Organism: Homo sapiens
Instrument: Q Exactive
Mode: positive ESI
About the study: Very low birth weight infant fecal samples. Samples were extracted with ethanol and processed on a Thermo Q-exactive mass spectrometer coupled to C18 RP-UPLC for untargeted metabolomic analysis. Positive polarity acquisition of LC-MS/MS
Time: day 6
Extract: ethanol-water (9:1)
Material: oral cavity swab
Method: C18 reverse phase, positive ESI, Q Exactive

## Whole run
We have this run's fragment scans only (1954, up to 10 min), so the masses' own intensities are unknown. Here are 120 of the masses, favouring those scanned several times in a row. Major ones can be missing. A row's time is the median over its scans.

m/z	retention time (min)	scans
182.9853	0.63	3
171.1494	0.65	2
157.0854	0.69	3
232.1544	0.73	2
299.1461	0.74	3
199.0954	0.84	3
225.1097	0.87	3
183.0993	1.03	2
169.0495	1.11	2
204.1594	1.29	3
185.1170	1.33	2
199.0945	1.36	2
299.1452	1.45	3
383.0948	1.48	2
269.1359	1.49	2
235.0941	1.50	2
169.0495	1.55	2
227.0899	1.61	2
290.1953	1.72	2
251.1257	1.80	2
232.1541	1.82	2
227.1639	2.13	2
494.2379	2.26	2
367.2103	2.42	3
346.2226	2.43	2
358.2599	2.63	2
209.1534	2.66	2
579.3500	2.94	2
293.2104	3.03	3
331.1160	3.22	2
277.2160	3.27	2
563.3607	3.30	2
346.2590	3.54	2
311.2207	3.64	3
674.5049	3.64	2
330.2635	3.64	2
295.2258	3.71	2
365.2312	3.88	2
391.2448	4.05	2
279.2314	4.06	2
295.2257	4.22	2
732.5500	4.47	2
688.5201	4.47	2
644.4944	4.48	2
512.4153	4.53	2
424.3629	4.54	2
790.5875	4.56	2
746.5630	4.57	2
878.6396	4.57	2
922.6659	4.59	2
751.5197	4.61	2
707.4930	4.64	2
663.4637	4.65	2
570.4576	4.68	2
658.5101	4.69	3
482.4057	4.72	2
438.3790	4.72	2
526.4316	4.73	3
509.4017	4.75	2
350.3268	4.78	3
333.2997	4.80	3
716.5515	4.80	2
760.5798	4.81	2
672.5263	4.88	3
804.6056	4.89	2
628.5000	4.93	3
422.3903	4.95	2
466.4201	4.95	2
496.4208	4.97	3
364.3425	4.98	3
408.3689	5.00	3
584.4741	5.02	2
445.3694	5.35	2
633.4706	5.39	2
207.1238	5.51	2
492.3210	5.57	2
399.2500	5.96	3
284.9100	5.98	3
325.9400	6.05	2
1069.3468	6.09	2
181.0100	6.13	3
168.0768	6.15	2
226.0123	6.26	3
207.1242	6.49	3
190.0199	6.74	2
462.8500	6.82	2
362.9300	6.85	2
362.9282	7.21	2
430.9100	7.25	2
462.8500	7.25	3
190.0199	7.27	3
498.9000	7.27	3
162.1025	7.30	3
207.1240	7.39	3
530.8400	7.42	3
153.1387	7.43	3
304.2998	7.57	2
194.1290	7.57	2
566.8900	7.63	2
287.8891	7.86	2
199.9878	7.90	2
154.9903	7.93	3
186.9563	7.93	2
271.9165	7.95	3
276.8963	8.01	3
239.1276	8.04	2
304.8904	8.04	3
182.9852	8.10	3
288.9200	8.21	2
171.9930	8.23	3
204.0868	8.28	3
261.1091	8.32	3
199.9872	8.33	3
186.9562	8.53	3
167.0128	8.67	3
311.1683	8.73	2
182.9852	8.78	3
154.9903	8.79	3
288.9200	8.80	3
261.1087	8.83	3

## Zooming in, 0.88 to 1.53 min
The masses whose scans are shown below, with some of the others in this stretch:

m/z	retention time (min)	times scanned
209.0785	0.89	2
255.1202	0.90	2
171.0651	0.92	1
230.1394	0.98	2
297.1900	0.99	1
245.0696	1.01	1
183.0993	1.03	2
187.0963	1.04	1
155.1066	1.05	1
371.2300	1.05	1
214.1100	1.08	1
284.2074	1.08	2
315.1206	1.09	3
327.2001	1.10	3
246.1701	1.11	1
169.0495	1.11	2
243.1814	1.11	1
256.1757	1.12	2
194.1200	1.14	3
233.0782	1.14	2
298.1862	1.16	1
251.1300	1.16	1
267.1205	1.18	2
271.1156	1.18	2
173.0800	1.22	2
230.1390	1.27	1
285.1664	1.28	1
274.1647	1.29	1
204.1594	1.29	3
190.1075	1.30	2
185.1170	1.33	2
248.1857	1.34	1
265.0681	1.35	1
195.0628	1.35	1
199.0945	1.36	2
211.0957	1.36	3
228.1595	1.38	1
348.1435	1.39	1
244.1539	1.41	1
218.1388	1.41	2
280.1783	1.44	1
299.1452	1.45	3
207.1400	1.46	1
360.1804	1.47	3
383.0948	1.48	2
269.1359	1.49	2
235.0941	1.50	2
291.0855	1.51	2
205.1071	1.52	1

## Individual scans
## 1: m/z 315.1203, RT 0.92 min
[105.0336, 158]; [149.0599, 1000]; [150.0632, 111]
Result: [M+H]+ of C18H18O5; best candidate, uncertain: Diethylene glycol dibenzoate, O=C(OCCOCCOC(=O)c1ccccc1)c1ccccc1. This scan alone may not settle the call. Confidence 0.67.
Structure candidates for C18H18O5 [M+H]+, most likely first:
  Diethylene glycol dibenzoate, O=C(OCCOCCOC(=O)c1ccccc1)c1ccccc1, p=0.67
  something else, p=0.33
Assigned peaks:
  105.0336 = C7H5O+
  149.0599 = C9H9O2+

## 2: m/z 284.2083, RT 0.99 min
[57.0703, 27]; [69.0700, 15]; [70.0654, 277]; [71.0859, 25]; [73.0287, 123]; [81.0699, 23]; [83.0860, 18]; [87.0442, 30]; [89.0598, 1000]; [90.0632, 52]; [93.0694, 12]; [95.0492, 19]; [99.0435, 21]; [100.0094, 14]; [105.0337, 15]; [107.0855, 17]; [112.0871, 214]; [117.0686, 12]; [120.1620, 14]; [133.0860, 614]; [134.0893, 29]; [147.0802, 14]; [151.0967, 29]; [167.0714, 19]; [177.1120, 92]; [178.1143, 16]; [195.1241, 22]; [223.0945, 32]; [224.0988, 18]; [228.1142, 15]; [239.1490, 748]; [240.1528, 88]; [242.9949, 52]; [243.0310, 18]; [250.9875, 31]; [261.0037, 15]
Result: Ion formula C12H30NO6+; adduct and structure open. Confidence 0.98. Class: Organooxygen compounds.
Assigned peaks:
  73.0287 = C3H5O2+
  89.0598 = C4H9O2+
  133.0860 = C6H13O3+
  239.1490 = C10H23O6+ (loss of C2H7N)

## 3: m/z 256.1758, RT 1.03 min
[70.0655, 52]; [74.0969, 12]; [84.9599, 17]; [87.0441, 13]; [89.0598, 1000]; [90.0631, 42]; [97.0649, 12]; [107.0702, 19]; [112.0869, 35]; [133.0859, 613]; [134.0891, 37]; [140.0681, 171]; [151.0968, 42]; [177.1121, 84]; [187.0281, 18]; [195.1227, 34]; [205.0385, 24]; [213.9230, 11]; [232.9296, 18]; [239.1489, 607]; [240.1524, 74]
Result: Likely pentaethylene glycol, OCCOCCOCCOCCOCCO (C10H22O6, [M+NH4]+). Confidence 0.90. Class: Organooxygen compounds.
Structure candidates for C10H22O6 [M+NH4]+, most likely first:
  pentaethylene glycol, OCCOCCOCCOCCOCCO, p=0.90
  something else, p=0.10
Assigned peaks:
  89.0598 = C4H9O2+
  133.0859 = C6H13O3+
  151.0968 = C6H15O4+
  177.1121 = C8H17O4+
  239.1489 = C10H23O6+ (loss of NH3)

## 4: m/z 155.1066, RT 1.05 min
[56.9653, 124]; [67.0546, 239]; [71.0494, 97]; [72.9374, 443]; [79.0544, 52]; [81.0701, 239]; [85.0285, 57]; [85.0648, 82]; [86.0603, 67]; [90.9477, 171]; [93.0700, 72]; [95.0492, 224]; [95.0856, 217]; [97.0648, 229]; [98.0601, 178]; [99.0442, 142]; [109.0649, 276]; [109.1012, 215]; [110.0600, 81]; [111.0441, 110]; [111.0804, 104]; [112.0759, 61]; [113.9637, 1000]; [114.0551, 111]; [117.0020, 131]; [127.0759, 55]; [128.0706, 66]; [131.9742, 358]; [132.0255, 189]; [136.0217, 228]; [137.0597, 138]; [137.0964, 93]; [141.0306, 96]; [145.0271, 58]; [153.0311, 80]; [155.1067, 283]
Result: Likely formula C9H14O2 ([M+H]+, ion C9H15O2+). Much of the strong signal is not assigned to this ion.

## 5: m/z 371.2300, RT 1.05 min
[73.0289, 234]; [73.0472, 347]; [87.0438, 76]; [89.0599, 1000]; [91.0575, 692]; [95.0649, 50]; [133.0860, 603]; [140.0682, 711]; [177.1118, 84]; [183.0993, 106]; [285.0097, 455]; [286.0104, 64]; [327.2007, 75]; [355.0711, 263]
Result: [M+H]+ of C16H34O9; best candidate, uncertain: Octaethylene glycol, OCCOCCOCCOCCOCCOCCOCCOCCO. Much of the strong signal is not assigned to this ion.

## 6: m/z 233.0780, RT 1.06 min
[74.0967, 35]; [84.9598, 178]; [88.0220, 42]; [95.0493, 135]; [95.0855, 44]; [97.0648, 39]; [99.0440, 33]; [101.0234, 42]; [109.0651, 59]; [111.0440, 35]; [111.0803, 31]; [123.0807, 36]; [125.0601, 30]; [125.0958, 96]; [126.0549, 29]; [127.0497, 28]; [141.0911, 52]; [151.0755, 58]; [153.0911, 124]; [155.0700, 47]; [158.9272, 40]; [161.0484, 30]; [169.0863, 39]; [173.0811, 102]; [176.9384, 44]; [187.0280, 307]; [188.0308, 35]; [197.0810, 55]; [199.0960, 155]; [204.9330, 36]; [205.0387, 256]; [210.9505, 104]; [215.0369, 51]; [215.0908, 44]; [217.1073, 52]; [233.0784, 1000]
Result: Tentative composition C11H14NaO4+. This scan alone may not settle the call.

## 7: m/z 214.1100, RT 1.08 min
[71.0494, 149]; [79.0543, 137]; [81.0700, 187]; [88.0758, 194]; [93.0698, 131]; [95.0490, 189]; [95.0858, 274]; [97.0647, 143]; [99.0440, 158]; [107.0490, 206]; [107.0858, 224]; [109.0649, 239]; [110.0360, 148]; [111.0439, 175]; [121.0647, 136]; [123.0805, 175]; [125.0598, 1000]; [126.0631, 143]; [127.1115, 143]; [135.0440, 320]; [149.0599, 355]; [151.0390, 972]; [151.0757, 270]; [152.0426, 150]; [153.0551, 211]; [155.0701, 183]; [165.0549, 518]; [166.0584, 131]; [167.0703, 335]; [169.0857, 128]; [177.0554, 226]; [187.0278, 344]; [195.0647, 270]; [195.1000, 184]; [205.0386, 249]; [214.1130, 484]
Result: By mass alone: 107.0858 C8H11+, 95.0858 C7H11+, 93.0698 C7H9+, 81.0700 C6H9+, 79.0543 C6H7+.

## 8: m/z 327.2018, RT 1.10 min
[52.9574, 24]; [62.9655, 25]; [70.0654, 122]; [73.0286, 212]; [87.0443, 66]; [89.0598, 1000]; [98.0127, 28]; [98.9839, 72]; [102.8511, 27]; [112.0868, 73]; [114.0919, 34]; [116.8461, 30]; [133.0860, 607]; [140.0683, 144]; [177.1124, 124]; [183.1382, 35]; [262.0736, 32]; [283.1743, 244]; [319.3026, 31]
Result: Candidate ion formulas, none certain: C15H27N4O4+ 0.22. By mass alone: 89.0598 C4H9O2+, 87.0443 C4H7O2+, 73.0286 C3H5O2+, 70.0654 C4H8N+. Often a marker: 89.0598 (polyethylene glycol unit); isomers are possible.

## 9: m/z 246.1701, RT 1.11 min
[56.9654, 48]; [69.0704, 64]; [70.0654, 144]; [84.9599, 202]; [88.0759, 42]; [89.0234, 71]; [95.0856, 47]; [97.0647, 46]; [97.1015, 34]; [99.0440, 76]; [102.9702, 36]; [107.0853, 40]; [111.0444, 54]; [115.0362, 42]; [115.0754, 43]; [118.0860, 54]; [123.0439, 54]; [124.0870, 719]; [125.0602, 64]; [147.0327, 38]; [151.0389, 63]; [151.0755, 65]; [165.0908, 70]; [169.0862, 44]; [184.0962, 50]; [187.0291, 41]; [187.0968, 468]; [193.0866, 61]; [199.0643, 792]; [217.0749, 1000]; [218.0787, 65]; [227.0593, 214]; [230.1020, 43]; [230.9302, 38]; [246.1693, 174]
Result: Likely formula C12H24NO4 ([M]+, ion C12H24NO4+).

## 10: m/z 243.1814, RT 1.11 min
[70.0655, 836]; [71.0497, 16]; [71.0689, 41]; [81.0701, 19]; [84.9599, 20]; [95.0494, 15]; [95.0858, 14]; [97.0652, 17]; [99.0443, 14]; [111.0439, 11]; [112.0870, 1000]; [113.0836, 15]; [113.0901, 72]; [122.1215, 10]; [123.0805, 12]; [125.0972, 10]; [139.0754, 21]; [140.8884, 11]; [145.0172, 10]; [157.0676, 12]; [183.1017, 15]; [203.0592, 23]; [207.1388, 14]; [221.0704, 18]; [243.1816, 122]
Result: Candidate ion formulas, none certain: C11H23N4O2+ 0.21. By mass alone: 70.0655 C4H8N+. Often a marker: 70.0655 (proline immonium); isomers are possible.

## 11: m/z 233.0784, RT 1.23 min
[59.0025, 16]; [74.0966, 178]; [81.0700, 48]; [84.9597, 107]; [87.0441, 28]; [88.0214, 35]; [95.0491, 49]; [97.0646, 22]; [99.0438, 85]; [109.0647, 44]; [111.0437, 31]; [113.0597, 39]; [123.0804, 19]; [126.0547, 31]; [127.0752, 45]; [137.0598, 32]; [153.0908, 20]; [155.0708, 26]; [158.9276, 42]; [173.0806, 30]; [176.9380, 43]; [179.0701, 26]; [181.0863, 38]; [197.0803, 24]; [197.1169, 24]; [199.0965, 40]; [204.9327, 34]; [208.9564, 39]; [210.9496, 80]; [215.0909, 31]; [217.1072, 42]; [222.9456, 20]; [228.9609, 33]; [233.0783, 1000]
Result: Tentative composition C11H14NaO4+. This scan alone may not settle the call.

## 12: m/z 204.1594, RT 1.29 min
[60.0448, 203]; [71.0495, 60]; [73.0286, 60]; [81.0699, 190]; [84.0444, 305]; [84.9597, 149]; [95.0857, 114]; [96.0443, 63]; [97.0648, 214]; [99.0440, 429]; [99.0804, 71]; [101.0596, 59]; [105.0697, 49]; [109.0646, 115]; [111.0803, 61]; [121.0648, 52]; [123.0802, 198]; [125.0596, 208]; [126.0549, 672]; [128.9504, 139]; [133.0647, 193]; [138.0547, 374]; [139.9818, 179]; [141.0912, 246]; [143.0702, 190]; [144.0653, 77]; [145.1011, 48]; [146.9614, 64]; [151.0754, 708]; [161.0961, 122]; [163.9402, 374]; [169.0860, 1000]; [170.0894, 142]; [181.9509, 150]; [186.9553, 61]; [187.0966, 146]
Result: Tentative composition C10H22NO3+. Much of the strong signal is not assigned to this ion.

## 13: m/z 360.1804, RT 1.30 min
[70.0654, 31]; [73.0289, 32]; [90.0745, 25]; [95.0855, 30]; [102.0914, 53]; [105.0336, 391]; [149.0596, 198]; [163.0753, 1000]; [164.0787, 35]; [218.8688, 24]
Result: [M+NH4]+ of C20H22O5; best candidate, uncertain: Di(propylene glycol) dibenzoate, CC(COCC(C)OC(=O)c1ccccc1)OC(=O)c1ccccc1. Confidence 0.61. Class: Benzene and substituted derivatives.
Structure candidates for C20H22O5 [M+NH4]+, most likely first:
  Di(propylene glycol) dibenzoate, CC(COCC(C)OC(=O)c1ccccc1)OC(=O)c1ccccc1, p=0.61
  2-(2-benzoyloxypropoxy)propyl benzoate, CC(COC(=O)c1ccccc1)OCC(C)OC(=O)c1ccccc1, p=0.14
  2-(1-benzoyloxypropan-2-yloxy)propyl benzoate, CC(COC(=O)c1ccccc1)OC(C)COC(=O)c1ccccc1, p=0.06
  3-(3-benzoyloxypropoxy)propyl benzoate, O=C(OCCCOCCCOC(=O)c1ccccc1)c1ccccc1, p=0.04
  something else, p=0.15
Assigned peaks:
  105.0336 = C7H5O+
  149.0596 = C9H9O2+
  163.0753 = C10H11O2+

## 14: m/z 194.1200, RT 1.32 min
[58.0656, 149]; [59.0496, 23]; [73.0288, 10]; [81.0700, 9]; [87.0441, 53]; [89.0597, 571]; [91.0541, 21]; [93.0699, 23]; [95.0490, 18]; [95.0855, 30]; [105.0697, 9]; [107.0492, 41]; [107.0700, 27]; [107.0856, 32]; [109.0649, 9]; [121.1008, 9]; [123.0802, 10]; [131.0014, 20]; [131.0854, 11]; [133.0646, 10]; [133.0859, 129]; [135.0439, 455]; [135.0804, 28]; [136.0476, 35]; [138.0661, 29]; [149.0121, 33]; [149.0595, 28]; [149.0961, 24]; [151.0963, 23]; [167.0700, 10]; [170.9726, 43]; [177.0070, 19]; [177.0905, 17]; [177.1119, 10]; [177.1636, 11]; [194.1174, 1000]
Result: Likely formula C11H15NO2 ([M+H]+, ion C11H16NO2+). Confidence 0.87.
Assigned peaks:
  58.0656 = C3H8N+
  87.0441 = C4H7O2+
  93.0699 = C7H9+
  95.0855 = C7H11+ (loss of C4H5NO2)
  107.0492 = C7H7O+ (loss of C4H9NO)
  107.0856 = C8H11+ (loss of C3H5NO2)
  135.0439 = C8H7O2+ (loss of C3H9N)
  135.0804 = C9H11O+ (loss of C2H5NO)
  149.0595 = C9H9O2+ (loss of C2H7N)
  149.0961 = C10H13O+ (loss of CH3NO)
  194.1174 = C11H16NO2+ (precursor)

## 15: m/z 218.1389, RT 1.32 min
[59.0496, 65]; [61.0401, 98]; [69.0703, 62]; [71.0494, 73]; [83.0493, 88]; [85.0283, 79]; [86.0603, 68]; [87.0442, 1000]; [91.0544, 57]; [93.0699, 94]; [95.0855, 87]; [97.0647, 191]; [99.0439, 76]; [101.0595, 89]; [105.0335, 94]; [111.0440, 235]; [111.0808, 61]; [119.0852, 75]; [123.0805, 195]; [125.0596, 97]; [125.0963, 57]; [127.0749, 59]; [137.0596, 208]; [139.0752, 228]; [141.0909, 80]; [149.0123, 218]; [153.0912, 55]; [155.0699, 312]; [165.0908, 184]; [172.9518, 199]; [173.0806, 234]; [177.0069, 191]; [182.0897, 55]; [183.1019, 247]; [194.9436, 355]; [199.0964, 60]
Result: Likely formula C10H16O4 ([M+NH4]+, ion C10H20NO4+). Confidence 0.90.
Assigned peaks:
  59.0496 = C3H7O+
  69.0703 = C5H9+
  71.0494 = C4H7O+
  83.0493 = C5H7O+
  85.0283 = C4H5O2+
  87.0442 = C4H7O2+
  91.0544 = C7H7+
  93.0699 = C7H9+
  95.0855 = C7H11+
  97.0647 = C6H9O+
  99.0439 = C5H7O2+
  101.0595 = C5H9O2+
  105.0335 = C7H5O+
  111.0440 = C6H7O2+
  111.0808 = C7H11O+
  119.0852 = C9H11+
  123.0805 = C8H11O+
  125.0596 = C7H9O2+
  125.0963 = C8H13O+ (loss of C2H7NO3)
  127.0749 = C7H11O2+ (loss of C3H9NO2)
  137.0596 = C8H9O2+
  139.0752 = C8H11O2+
  141.0909 = C8H13O2+ (loss of C2H7NO2)
  153.0912 = C9H13O2+
  155.0699 = C8H11O3+
  165.0908 = C10H13O2+ (loss of 2 H2O + NH3)
  173.0806 = C8H13O4+ (loss of C2H7N)
  183.1019 = C10H15O3+ (loss of H2O + NH3)

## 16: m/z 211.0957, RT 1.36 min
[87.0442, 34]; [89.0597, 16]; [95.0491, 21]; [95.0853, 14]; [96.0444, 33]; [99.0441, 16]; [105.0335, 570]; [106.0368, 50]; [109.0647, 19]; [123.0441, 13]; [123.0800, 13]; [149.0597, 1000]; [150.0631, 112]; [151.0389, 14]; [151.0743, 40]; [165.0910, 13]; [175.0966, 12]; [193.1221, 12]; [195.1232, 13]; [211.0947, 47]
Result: Tentatively 2-(2-Hydroxyethoxy)ethyl benzoate, O=C(OCCOCCO)c1ccccc1 or a related isomer (C11H14O4, [M+H]+). Confidence 0.52. Class: Benzene and substituted derivatives.
Structure candidates for C11H14O4 [M+H]+, most likely first:
  2-(2-Hydroxyethoxy)ethyl benzoate, O=C(OCCOCCO)c1ccccc1, p=0.44
  something else, p=0.56
Assigned peaks:
  105.0335 = C7H5O+
  149.0597 = C9H9O2+ (loss of C2H6O2)
  211.0947 = C11H15O4+ (precursor)

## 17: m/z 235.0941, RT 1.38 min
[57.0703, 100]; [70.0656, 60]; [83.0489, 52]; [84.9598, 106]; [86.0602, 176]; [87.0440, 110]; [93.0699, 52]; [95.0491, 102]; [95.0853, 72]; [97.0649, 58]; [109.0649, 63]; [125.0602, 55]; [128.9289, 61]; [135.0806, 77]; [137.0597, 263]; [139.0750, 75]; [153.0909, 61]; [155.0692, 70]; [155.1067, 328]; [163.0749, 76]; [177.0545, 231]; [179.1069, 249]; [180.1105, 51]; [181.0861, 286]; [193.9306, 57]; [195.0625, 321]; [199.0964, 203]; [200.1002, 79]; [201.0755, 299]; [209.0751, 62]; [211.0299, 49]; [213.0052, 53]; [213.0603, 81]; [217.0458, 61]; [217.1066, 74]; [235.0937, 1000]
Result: By mass alone: 95.0853 C7H11+, 93.0699 C7H9+, 87.0440 C4H7O2+, 86.0602 C4H8NO+, 70.0656 C4H8N+, 57.0703 C4H9+. Often a marker: 70.0656 (proline immonium); isomers are possible.

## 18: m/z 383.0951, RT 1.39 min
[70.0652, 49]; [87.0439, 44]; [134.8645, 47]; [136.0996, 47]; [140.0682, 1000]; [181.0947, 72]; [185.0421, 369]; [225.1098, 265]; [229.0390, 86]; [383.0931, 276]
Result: Tentative composition C15H20NaO10+. This scan alone may not settle the call.

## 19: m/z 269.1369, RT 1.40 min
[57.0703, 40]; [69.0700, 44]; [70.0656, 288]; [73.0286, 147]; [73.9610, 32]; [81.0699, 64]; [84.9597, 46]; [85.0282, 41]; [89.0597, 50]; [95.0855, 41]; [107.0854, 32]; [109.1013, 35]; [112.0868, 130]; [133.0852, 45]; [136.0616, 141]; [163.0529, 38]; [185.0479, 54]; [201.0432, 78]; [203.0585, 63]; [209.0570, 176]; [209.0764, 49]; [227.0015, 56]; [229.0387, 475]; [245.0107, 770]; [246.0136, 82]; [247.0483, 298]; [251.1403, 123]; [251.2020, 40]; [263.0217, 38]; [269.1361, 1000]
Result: By mass alone: 95.0855 C7H11+, 89.0597 C4H9O2+, 85.0282 C4H5O2+, 81.0699 C6H9+, 73.0286 C3H5O2+, 70.0656 C4H8N+, 69.0700 C5H9+, 57.0703 C4H9+. Often a marker: 70.0656 (proline immonium); isomers are possible.

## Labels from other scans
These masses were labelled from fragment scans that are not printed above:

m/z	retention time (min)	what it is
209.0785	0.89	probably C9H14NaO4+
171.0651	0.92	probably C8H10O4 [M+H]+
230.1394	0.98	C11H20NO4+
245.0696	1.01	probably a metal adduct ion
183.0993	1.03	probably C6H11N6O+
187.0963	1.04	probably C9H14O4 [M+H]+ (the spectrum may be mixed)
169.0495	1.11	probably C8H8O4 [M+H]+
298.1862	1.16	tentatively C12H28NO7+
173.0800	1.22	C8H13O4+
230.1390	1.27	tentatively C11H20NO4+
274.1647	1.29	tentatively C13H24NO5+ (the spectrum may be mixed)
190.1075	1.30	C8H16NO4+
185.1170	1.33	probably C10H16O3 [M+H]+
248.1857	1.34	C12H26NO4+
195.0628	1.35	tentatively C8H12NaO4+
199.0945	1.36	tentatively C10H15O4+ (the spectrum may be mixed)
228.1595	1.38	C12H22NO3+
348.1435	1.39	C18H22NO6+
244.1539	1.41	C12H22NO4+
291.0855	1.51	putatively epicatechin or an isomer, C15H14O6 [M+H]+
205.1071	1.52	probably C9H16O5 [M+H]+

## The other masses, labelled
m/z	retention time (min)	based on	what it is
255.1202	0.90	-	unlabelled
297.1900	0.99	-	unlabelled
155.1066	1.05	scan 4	probably C9H14O2 [M+H]+ (the spectrum may be mixed)
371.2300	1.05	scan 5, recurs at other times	tentatively Octaethylene glycol, C16H34O9 [M+H]+ (the spectrum may be mixed), usually a lab contaminant (perhaps background, or a peak's tail)
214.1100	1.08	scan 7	unlabelled
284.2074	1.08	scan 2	C12H30NO6+
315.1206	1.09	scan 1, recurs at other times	tentatively Diethylene glycol dibenzoate, C18H18O5 [M+H]+, usually a lab contaminant (perhaps background, or a peak's tail)
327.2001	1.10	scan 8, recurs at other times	unlabelled (perhaps background, or a peak's tail)
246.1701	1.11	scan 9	probably C12H24NO4 [M]+
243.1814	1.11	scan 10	unlabelled
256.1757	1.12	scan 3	likely pentaethylene glycol, C10H22O6 [M+NH4]+, usually a lab contaminant
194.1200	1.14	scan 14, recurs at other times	probably C11H15NO2 [M+H]+ (perhaps background, or a peak's tail)
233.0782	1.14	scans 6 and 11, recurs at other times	tentatively C11H14NaO4+ (perhaps background, or a peak's tail)
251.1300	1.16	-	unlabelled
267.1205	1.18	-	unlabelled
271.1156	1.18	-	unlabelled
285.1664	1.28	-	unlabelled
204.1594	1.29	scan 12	tentatively C10H22NO3+ (the spectrum may be mixed)
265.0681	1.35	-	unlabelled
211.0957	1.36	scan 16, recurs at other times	tentatively 2-(2-Hydroxyethoxy)ethyl benzoate or an isomer, C11H14O4 [M+H]+, usually a lab contaminant (perhaps background, or a peak's tail)
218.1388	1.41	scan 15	probably C10H16O4 [M+NH4]+
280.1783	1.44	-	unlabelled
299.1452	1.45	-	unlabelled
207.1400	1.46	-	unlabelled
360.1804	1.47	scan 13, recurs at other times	tentatively Di(propylene glycol) dibenzoate, C20H22O5 [M+NH4]+, usually a lab contaminant (perhaps background, or a peak's tail)
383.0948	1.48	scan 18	tentatively C15H20NaO10+
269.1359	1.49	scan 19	unlabelled
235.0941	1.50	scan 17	unlabelled